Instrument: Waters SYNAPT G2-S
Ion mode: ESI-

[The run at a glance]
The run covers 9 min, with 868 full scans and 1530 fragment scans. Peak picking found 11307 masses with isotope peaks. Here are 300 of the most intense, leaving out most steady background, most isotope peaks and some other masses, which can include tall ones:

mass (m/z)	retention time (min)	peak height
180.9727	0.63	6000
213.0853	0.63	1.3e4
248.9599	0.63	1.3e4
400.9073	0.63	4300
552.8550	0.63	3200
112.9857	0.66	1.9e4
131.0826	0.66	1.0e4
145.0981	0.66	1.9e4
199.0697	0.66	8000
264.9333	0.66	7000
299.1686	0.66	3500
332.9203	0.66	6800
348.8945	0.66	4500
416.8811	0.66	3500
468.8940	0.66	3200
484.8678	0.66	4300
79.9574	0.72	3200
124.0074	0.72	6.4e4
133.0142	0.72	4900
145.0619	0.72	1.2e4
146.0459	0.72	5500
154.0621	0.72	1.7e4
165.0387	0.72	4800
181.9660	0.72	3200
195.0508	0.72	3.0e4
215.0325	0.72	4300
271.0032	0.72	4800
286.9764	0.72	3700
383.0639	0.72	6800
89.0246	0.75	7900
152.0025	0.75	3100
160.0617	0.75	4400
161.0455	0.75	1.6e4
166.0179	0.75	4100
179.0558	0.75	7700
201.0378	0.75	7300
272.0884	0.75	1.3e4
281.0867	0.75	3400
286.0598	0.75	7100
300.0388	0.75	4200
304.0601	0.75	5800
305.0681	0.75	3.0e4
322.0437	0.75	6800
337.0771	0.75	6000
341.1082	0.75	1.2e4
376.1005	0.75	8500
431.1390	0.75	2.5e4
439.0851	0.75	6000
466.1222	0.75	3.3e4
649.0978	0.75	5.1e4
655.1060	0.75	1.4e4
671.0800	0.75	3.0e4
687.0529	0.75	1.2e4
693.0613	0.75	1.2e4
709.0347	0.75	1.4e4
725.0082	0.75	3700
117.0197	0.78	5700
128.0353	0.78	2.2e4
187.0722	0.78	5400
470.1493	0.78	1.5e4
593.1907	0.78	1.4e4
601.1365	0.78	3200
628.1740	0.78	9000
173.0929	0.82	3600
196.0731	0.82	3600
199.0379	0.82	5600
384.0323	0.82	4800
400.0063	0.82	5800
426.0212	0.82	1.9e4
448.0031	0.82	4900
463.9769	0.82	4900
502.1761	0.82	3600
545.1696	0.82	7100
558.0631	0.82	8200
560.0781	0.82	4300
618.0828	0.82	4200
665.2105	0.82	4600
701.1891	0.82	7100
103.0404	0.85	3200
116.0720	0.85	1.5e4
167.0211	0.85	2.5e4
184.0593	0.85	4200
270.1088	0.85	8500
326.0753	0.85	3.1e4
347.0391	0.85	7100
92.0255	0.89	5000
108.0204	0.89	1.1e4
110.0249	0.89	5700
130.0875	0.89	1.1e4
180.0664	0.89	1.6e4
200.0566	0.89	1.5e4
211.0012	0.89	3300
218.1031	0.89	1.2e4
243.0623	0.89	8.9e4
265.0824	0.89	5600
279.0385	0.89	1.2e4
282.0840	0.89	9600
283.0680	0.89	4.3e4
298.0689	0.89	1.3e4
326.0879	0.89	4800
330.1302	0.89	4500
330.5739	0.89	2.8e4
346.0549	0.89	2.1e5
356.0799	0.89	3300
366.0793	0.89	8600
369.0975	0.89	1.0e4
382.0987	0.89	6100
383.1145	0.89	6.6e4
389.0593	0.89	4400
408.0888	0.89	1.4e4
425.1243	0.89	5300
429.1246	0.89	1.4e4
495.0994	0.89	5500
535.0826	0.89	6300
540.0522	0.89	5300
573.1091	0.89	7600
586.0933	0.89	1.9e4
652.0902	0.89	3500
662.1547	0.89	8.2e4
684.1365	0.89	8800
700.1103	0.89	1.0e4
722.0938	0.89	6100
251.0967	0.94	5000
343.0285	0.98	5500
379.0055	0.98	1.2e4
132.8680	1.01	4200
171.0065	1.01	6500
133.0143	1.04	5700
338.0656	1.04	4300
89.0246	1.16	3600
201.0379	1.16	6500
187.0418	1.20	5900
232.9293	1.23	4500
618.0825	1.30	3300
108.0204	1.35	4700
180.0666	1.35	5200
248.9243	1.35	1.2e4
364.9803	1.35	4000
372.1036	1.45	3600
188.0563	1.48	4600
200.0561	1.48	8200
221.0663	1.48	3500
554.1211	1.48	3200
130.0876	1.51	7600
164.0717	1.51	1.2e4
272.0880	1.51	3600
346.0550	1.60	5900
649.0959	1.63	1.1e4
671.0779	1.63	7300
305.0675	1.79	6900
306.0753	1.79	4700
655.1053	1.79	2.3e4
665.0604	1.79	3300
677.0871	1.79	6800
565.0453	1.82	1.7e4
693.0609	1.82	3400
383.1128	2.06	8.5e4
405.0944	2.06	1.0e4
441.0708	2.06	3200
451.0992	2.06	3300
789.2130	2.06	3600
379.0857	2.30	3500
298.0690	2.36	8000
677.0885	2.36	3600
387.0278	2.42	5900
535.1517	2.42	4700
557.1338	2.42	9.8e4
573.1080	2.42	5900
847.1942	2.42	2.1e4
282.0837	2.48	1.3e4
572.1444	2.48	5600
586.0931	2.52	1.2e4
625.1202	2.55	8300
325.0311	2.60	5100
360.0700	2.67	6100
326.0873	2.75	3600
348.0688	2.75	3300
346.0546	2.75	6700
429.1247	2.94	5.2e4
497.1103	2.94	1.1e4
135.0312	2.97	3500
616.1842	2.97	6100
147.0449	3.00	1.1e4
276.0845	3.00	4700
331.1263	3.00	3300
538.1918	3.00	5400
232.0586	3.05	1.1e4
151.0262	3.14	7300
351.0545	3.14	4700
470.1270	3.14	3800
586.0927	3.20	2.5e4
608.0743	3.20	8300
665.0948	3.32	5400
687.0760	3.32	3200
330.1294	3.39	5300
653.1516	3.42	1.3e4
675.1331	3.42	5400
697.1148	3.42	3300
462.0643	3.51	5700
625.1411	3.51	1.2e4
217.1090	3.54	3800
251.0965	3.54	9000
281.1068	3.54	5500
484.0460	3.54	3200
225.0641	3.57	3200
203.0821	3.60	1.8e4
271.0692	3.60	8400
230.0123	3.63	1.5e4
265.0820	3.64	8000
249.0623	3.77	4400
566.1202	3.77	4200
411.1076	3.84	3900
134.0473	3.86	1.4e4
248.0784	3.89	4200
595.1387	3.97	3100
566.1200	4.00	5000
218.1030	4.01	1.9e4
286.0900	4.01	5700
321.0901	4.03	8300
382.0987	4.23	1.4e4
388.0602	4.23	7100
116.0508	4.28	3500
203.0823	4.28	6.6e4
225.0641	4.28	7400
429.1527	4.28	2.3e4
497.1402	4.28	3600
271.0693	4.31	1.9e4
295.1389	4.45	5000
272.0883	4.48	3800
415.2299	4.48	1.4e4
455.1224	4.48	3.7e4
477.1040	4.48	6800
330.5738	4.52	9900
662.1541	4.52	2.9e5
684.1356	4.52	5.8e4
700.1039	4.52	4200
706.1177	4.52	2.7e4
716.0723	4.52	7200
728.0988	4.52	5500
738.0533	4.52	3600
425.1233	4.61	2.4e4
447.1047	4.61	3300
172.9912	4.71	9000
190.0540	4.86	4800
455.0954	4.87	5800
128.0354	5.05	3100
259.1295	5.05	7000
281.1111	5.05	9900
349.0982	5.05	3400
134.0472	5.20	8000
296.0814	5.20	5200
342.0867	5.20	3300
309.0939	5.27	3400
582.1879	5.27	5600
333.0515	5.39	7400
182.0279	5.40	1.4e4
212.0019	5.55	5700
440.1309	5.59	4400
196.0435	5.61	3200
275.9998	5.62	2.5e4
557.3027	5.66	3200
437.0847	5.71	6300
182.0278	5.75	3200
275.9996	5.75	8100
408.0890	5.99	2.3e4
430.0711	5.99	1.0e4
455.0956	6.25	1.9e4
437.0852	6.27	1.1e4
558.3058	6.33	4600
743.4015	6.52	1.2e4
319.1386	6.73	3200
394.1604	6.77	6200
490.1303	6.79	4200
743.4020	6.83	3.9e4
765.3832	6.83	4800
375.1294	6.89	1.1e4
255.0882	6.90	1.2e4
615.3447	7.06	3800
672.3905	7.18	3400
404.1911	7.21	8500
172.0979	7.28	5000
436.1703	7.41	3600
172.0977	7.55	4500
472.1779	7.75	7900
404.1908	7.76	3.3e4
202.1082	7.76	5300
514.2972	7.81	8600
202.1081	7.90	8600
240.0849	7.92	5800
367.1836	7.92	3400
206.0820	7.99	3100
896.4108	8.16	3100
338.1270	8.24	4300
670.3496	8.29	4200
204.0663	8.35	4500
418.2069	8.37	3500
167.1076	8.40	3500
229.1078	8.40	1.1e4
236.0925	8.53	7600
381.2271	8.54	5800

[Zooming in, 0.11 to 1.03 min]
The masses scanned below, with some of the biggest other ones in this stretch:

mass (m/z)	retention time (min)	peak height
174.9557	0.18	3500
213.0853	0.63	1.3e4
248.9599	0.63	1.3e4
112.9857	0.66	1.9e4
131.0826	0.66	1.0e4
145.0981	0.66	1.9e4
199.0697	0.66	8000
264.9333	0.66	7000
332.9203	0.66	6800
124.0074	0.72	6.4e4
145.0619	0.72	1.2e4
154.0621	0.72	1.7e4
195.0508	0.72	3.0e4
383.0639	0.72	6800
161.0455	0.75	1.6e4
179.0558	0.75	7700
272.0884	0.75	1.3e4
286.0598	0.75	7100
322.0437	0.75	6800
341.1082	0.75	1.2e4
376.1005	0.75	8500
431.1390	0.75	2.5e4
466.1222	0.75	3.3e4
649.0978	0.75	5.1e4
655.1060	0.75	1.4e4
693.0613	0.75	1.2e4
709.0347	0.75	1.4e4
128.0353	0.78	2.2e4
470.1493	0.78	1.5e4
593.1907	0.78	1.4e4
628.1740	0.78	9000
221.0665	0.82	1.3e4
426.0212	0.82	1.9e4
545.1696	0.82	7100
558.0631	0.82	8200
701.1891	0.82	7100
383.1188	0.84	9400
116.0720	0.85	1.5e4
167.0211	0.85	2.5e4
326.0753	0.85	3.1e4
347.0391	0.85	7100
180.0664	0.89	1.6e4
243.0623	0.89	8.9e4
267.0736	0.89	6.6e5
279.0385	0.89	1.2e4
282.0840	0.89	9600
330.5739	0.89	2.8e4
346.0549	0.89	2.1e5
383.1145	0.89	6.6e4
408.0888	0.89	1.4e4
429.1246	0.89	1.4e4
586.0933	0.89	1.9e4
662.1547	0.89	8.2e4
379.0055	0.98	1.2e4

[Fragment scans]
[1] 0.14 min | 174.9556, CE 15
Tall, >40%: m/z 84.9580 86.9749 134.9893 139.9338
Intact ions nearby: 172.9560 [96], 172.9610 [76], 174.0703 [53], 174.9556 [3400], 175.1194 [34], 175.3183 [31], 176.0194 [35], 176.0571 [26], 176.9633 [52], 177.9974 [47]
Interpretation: Best ion formula, uncertain: CH5O6P2-. Much of the strong signal is not assigned to this ion.

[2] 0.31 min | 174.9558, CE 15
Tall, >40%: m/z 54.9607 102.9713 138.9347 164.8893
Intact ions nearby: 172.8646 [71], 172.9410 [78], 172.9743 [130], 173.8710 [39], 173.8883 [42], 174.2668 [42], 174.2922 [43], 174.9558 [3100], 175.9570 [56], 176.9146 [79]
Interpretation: Best ion formula, uncertain: CH5O6P2-. Much of the strong signal is not assigned to this ion.

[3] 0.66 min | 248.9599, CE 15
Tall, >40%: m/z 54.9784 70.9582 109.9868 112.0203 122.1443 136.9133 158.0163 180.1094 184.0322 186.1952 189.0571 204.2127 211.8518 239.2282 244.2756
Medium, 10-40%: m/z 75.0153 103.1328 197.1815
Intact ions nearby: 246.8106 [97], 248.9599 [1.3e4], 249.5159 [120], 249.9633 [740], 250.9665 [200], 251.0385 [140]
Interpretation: No formula scored well. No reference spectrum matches.

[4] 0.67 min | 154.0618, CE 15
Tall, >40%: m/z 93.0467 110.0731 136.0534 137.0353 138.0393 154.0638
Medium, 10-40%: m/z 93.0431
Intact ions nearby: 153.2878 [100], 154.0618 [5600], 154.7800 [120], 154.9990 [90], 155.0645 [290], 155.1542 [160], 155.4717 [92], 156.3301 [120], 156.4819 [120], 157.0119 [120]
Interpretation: The ion is C6H8N3O2-. (p = 1.00).
Assigned peaks:
- 154.0638 precursor
- 137.0353 C6H5N2O2- (NH3 lost)
- 110.0731 C5H8N3- (CO2 lost)
- 93.0467 C5H5N2- (CH3NO2 lost)

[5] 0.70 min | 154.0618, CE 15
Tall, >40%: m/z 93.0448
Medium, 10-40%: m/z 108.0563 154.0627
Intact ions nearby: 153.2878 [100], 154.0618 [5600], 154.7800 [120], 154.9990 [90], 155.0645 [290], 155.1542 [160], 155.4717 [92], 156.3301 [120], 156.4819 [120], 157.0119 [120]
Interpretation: The ion is C6H8N3O2-. A better scan would help confirm this. (p = 0.98).
Assigned peaks:
- 154.0627 precursor
- 108.0563 C5H6N3- (CH2O2 lost)
- 93.0448 C5H5N2- (CH3NO2 lost)

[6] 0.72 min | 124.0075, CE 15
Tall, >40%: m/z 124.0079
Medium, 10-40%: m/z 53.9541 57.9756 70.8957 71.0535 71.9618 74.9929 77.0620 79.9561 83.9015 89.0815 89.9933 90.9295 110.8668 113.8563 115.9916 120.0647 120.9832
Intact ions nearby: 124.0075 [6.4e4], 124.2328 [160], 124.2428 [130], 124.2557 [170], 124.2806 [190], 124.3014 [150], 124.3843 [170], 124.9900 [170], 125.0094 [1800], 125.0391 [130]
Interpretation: Best ion formula, uncertain: C2H6NO3S-. Much of the strong signal is not assigned to this ion.

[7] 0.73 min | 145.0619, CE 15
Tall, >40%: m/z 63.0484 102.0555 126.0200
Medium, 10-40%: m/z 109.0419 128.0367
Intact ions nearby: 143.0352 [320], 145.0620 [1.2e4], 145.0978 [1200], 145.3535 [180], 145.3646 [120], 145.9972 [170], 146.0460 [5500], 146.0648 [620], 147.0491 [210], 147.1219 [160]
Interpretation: C5H9N2O3-; most likely C5H10N2O3 as [M-H]-. No structure assigned. Much of the strong signal is not assigned to this ion.

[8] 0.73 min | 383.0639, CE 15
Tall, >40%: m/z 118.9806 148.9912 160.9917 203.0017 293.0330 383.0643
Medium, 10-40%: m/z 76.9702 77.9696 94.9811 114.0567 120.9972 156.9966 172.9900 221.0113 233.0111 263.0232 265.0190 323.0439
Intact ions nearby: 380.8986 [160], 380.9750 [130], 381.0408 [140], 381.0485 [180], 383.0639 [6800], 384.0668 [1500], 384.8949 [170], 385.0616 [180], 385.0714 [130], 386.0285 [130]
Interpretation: Mass differences fit C2H4O2 to 323.0439, C6H10O5 to 221.0113, C6H12O6 to 203.0017. No formula scored well. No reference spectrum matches.

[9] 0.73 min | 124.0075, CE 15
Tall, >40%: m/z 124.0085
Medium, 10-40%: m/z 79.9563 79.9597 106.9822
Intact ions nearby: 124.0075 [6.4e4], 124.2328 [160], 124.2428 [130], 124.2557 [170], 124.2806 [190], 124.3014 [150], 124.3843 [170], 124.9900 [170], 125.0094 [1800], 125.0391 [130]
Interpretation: Best ion formula, uncertain: C2H6NO3S-. The call may need more than this one scan.

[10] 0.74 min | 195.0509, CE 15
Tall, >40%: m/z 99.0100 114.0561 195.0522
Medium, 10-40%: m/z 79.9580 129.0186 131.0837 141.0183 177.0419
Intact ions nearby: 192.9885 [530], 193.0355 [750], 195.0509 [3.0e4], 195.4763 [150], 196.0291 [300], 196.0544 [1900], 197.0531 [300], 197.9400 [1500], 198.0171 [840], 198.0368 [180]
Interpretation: Mass differences fit H2O to 177.0419. Ranked ion formulas (unconfirmed): C7H7N4O3- 0.46. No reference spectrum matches.

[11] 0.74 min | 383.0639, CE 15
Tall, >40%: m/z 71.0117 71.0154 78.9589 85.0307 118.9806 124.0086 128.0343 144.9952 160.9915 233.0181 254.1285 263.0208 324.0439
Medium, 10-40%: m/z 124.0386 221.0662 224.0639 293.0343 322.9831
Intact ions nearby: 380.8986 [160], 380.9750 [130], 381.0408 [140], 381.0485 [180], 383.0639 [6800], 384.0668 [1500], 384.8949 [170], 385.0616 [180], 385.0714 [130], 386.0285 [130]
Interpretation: No formula scored well. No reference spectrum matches.

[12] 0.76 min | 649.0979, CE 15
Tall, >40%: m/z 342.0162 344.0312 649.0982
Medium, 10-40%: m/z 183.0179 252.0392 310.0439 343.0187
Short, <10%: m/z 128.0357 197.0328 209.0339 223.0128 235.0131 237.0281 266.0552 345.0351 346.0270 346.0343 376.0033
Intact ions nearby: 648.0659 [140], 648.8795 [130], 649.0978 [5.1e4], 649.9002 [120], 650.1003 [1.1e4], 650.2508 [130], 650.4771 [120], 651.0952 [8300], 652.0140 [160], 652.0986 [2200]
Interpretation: Ranked ion formulas (unconfirmed): C23H25N2O20- 0.14. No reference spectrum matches.

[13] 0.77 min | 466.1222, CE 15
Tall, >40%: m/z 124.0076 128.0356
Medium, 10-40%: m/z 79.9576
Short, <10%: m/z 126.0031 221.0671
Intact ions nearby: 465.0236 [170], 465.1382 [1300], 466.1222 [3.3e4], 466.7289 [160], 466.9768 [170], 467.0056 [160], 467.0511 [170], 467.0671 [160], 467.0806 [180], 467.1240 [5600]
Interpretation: No formula scored well. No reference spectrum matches.

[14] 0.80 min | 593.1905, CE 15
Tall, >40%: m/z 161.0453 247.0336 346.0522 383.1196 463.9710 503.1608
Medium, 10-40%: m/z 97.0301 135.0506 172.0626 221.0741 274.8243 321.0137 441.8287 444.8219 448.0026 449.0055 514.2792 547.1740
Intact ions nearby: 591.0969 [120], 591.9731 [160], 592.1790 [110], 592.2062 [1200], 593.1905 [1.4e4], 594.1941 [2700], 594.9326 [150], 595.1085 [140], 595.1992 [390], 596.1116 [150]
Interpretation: No formula scored well. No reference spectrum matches.

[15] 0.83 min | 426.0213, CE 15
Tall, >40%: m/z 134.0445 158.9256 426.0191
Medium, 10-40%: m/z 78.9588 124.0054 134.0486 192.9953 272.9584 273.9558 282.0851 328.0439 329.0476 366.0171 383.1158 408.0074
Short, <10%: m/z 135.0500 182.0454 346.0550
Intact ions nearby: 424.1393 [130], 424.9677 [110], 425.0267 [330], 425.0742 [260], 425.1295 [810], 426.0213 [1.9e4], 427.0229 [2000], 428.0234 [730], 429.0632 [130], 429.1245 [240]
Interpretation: No formula scored well. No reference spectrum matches.

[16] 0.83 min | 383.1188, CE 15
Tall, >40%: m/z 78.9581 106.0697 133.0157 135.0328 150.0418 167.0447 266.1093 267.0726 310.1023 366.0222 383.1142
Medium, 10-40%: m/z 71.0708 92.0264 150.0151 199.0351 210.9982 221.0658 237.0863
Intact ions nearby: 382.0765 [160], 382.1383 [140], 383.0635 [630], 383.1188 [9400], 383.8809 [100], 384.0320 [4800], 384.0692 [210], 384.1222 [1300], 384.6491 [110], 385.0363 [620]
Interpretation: Mass differences fit C6H10O5 to 221.0658. No formula scored well. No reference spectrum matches.

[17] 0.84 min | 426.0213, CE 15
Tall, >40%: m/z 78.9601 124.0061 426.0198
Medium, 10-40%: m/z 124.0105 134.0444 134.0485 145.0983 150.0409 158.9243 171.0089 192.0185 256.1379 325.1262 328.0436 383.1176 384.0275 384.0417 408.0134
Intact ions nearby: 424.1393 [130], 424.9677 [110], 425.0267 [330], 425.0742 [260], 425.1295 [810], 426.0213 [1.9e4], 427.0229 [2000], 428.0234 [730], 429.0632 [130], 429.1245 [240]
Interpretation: C10H14N5O10P2-; most likely C10H15N5O10P2 as [M-H]-. No structure assigned. (p = 1.00).
Possible structures for C10H15N5O10P2 [M-H]- (probability):
- Adenosine 5'-diphosphate, Nc1ncnc2c1ncn2C1OC(COP(=O)(O)OP(=O)(O)O)C(O)C1O 29%
- Adenosine 3',5'-diphosphate, Nc1ncnc2c1ncn2C1OC(COP(=O)(O)O)C(OP(=O)(O)O)C1O 15%
- adenosine-2'-5'-diphosphate, Nc1ncnc2c1ncn2C1OC(COP(=O)(O)O)C(O)C1OP(=O)(O)O 4%
- 8-hydroxy-dADP, Nc1ncnc2c1nc(O)n2C1CC(O)C(COP(=O)(O)OP(=O)(O)O)O1 4%
- other 48%
Assigned peaks:
- 426.0198 precursor
- 408.0134 C10H12N5O9P2- (H2O lost)
- 384.0275 C9H14N4O9P2-•
- 192.0185 C4H7N3O4P-
- 150.0409 C4H8NO5-
- 78.9601 O3P-

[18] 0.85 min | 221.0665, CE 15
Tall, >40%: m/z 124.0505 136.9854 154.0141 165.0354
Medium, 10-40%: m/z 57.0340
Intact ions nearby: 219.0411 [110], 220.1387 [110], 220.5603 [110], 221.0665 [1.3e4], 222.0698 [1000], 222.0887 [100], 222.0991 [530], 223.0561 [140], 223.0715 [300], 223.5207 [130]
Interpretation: Best ion formula, uncertain: C8H13O7-. A better scan would help confirm this. Much of the strong signal is not assigned to this ion.

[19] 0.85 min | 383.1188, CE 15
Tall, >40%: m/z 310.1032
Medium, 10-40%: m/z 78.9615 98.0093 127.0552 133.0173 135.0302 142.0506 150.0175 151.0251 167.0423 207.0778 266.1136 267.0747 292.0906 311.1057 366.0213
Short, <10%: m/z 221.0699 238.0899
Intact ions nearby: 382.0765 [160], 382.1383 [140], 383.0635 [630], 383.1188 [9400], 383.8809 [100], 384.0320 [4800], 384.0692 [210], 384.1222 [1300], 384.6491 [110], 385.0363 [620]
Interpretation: No formula scored well. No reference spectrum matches.

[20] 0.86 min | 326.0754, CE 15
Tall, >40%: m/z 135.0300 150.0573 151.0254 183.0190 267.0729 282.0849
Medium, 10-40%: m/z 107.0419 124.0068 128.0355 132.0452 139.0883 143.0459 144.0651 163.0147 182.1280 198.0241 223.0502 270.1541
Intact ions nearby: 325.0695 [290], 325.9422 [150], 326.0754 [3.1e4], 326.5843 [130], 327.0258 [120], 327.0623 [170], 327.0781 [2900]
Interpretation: Ranked ion formulas (unconfirmed): C14H11F3N3O3- 0.47. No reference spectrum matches.

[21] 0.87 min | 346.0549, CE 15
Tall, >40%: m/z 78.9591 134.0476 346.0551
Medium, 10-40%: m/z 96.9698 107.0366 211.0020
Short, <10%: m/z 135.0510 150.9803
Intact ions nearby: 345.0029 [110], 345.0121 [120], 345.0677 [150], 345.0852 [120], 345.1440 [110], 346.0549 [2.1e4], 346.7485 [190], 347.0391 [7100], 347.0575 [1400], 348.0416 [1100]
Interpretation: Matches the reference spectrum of 3'-AMP. Formula C10H14N5O7P, ion [M-H]-, structure Nc1ncnc2c1ncn2C1OC(CO)C(OP(=O)(O)O)C1O.
Assigned peaks:
- 346.0551 precursor
- 134.0476 C5H4N5- deprotonated adenine
- 107.0366 C4H3N4-
- 96.9698 H2O4P- dihydrogen phosphate
- 78.9591 O3P- metaphosphate

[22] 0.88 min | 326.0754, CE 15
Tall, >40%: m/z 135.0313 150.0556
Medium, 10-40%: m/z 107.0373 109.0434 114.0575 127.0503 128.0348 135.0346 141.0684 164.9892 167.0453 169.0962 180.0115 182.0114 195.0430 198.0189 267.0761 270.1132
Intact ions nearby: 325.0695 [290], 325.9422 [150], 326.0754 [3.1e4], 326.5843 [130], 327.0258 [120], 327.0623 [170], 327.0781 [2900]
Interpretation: No formula scored well. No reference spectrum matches.

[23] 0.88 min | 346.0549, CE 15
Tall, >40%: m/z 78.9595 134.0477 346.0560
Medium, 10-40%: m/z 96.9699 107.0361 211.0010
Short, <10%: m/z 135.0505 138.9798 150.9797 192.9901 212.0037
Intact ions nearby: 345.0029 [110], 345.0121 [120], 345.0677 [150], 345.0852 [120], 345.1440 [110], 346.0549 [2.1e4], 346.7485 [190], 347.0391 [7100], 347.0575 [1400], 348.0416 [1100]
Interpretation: C10H14N5O7P, [M-H]-: 3'-AMP or an isomer (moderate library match). C1(OP(=O)(O)O)C(CO)OC(n2cnc3c(N)ncnc32)C1O.
Assigned peaks:
- 346.0560 precursor
- 134.0477 C5H4N5-
- 96.9699 H2O4P-
- 78.9595 O3P-

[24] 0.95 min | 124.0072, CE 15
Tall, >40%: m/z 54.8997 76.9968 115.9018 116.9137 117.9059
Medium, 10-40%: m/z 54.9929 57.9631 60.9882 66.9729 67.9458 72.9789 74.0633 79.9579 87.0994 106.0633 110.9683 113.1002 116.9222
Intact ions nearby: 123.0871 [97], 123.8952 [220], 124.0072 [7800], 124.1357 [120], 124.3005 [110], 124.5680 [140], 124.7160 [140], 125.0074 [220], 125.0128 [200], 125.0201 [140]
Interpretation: Best ion formula, uncertain: C2H6NO3S-. Much of the strong signal is not assigned to this ion.

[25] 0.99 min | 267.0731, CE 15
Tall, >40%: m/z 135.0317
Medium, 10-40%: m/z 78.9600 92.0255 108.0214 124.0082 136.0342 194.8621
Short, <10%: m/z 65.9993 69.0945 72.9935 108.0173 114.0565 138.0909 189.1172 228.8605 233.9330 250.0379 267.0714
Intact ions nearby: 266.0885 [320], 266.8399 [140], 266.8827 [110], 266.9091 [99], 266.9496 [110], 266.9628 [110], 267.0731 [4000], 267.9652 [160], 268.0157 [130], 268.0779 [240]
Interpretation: The ion is C10H11N4O5-. (p = 0.99).
Assigned peaks:
- 267.0714 precursor
- 135.0317 C5H3N4O-
- 114.0565 C5H8NO2-
- 108.0214 C4H2N3O-
- 92.0255 C4H2N3-
- 72.9935 C2HO3-
- 65.9993 C3NO-

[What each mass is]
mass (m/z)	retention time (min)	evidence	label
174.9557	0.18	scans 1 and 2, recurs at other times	tentatively CH5O6P2- (the spectrum may be mixed) (perhaps background, or a peak's tail)
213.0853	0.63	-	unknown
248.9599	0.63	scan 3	unknown
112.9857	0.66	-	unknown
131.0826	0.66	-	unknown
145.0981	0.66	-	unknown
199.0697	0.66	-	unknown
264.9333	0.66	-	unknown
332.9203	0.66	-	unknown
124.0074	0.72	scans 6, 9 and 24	tentatively C2H6NO3S- (the spectrum may be mixed)
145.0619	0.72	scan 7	probably C5H10N2O3 [M-H]- (the spectrum may be mixed)
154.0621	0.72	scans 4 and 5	C6H8N3O2-
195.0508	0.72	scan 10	unknown
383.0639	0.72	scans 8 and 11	unknown
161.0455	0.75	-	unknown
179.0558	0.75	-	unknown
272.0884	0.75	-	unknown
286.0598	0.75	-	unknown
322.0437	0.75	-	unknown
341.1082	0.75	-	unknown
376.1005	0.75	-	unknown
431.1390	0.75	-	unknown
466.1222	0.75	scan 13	unknown
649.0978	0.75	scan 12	unknown
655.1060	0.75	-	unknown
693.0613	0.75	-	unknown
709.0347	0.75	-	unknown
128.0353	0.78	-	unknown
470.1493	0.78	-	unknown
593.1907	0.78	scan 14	unknown
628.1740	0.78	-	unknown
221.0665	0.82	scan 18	tentatively C8H13O7- (the spectrum may be mixed)
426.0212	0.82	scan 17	probably C10H15N5O10P2 [M-H]-
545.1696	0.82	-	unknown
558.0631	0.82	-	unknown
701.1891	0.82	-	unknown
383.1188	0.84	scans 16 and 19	unknown
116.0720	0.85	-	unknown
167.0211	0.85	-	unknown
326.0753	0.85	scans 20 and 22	unknown
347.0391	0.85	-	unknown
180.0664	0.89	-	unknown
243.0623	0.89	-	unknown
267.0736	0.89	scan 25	C10H11N4O5-
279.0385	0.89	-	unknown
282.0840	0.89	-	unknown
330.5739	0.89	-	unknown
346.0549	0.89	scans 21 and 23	putatively 3'-AMP, C10H14N5O7P [M-H]-
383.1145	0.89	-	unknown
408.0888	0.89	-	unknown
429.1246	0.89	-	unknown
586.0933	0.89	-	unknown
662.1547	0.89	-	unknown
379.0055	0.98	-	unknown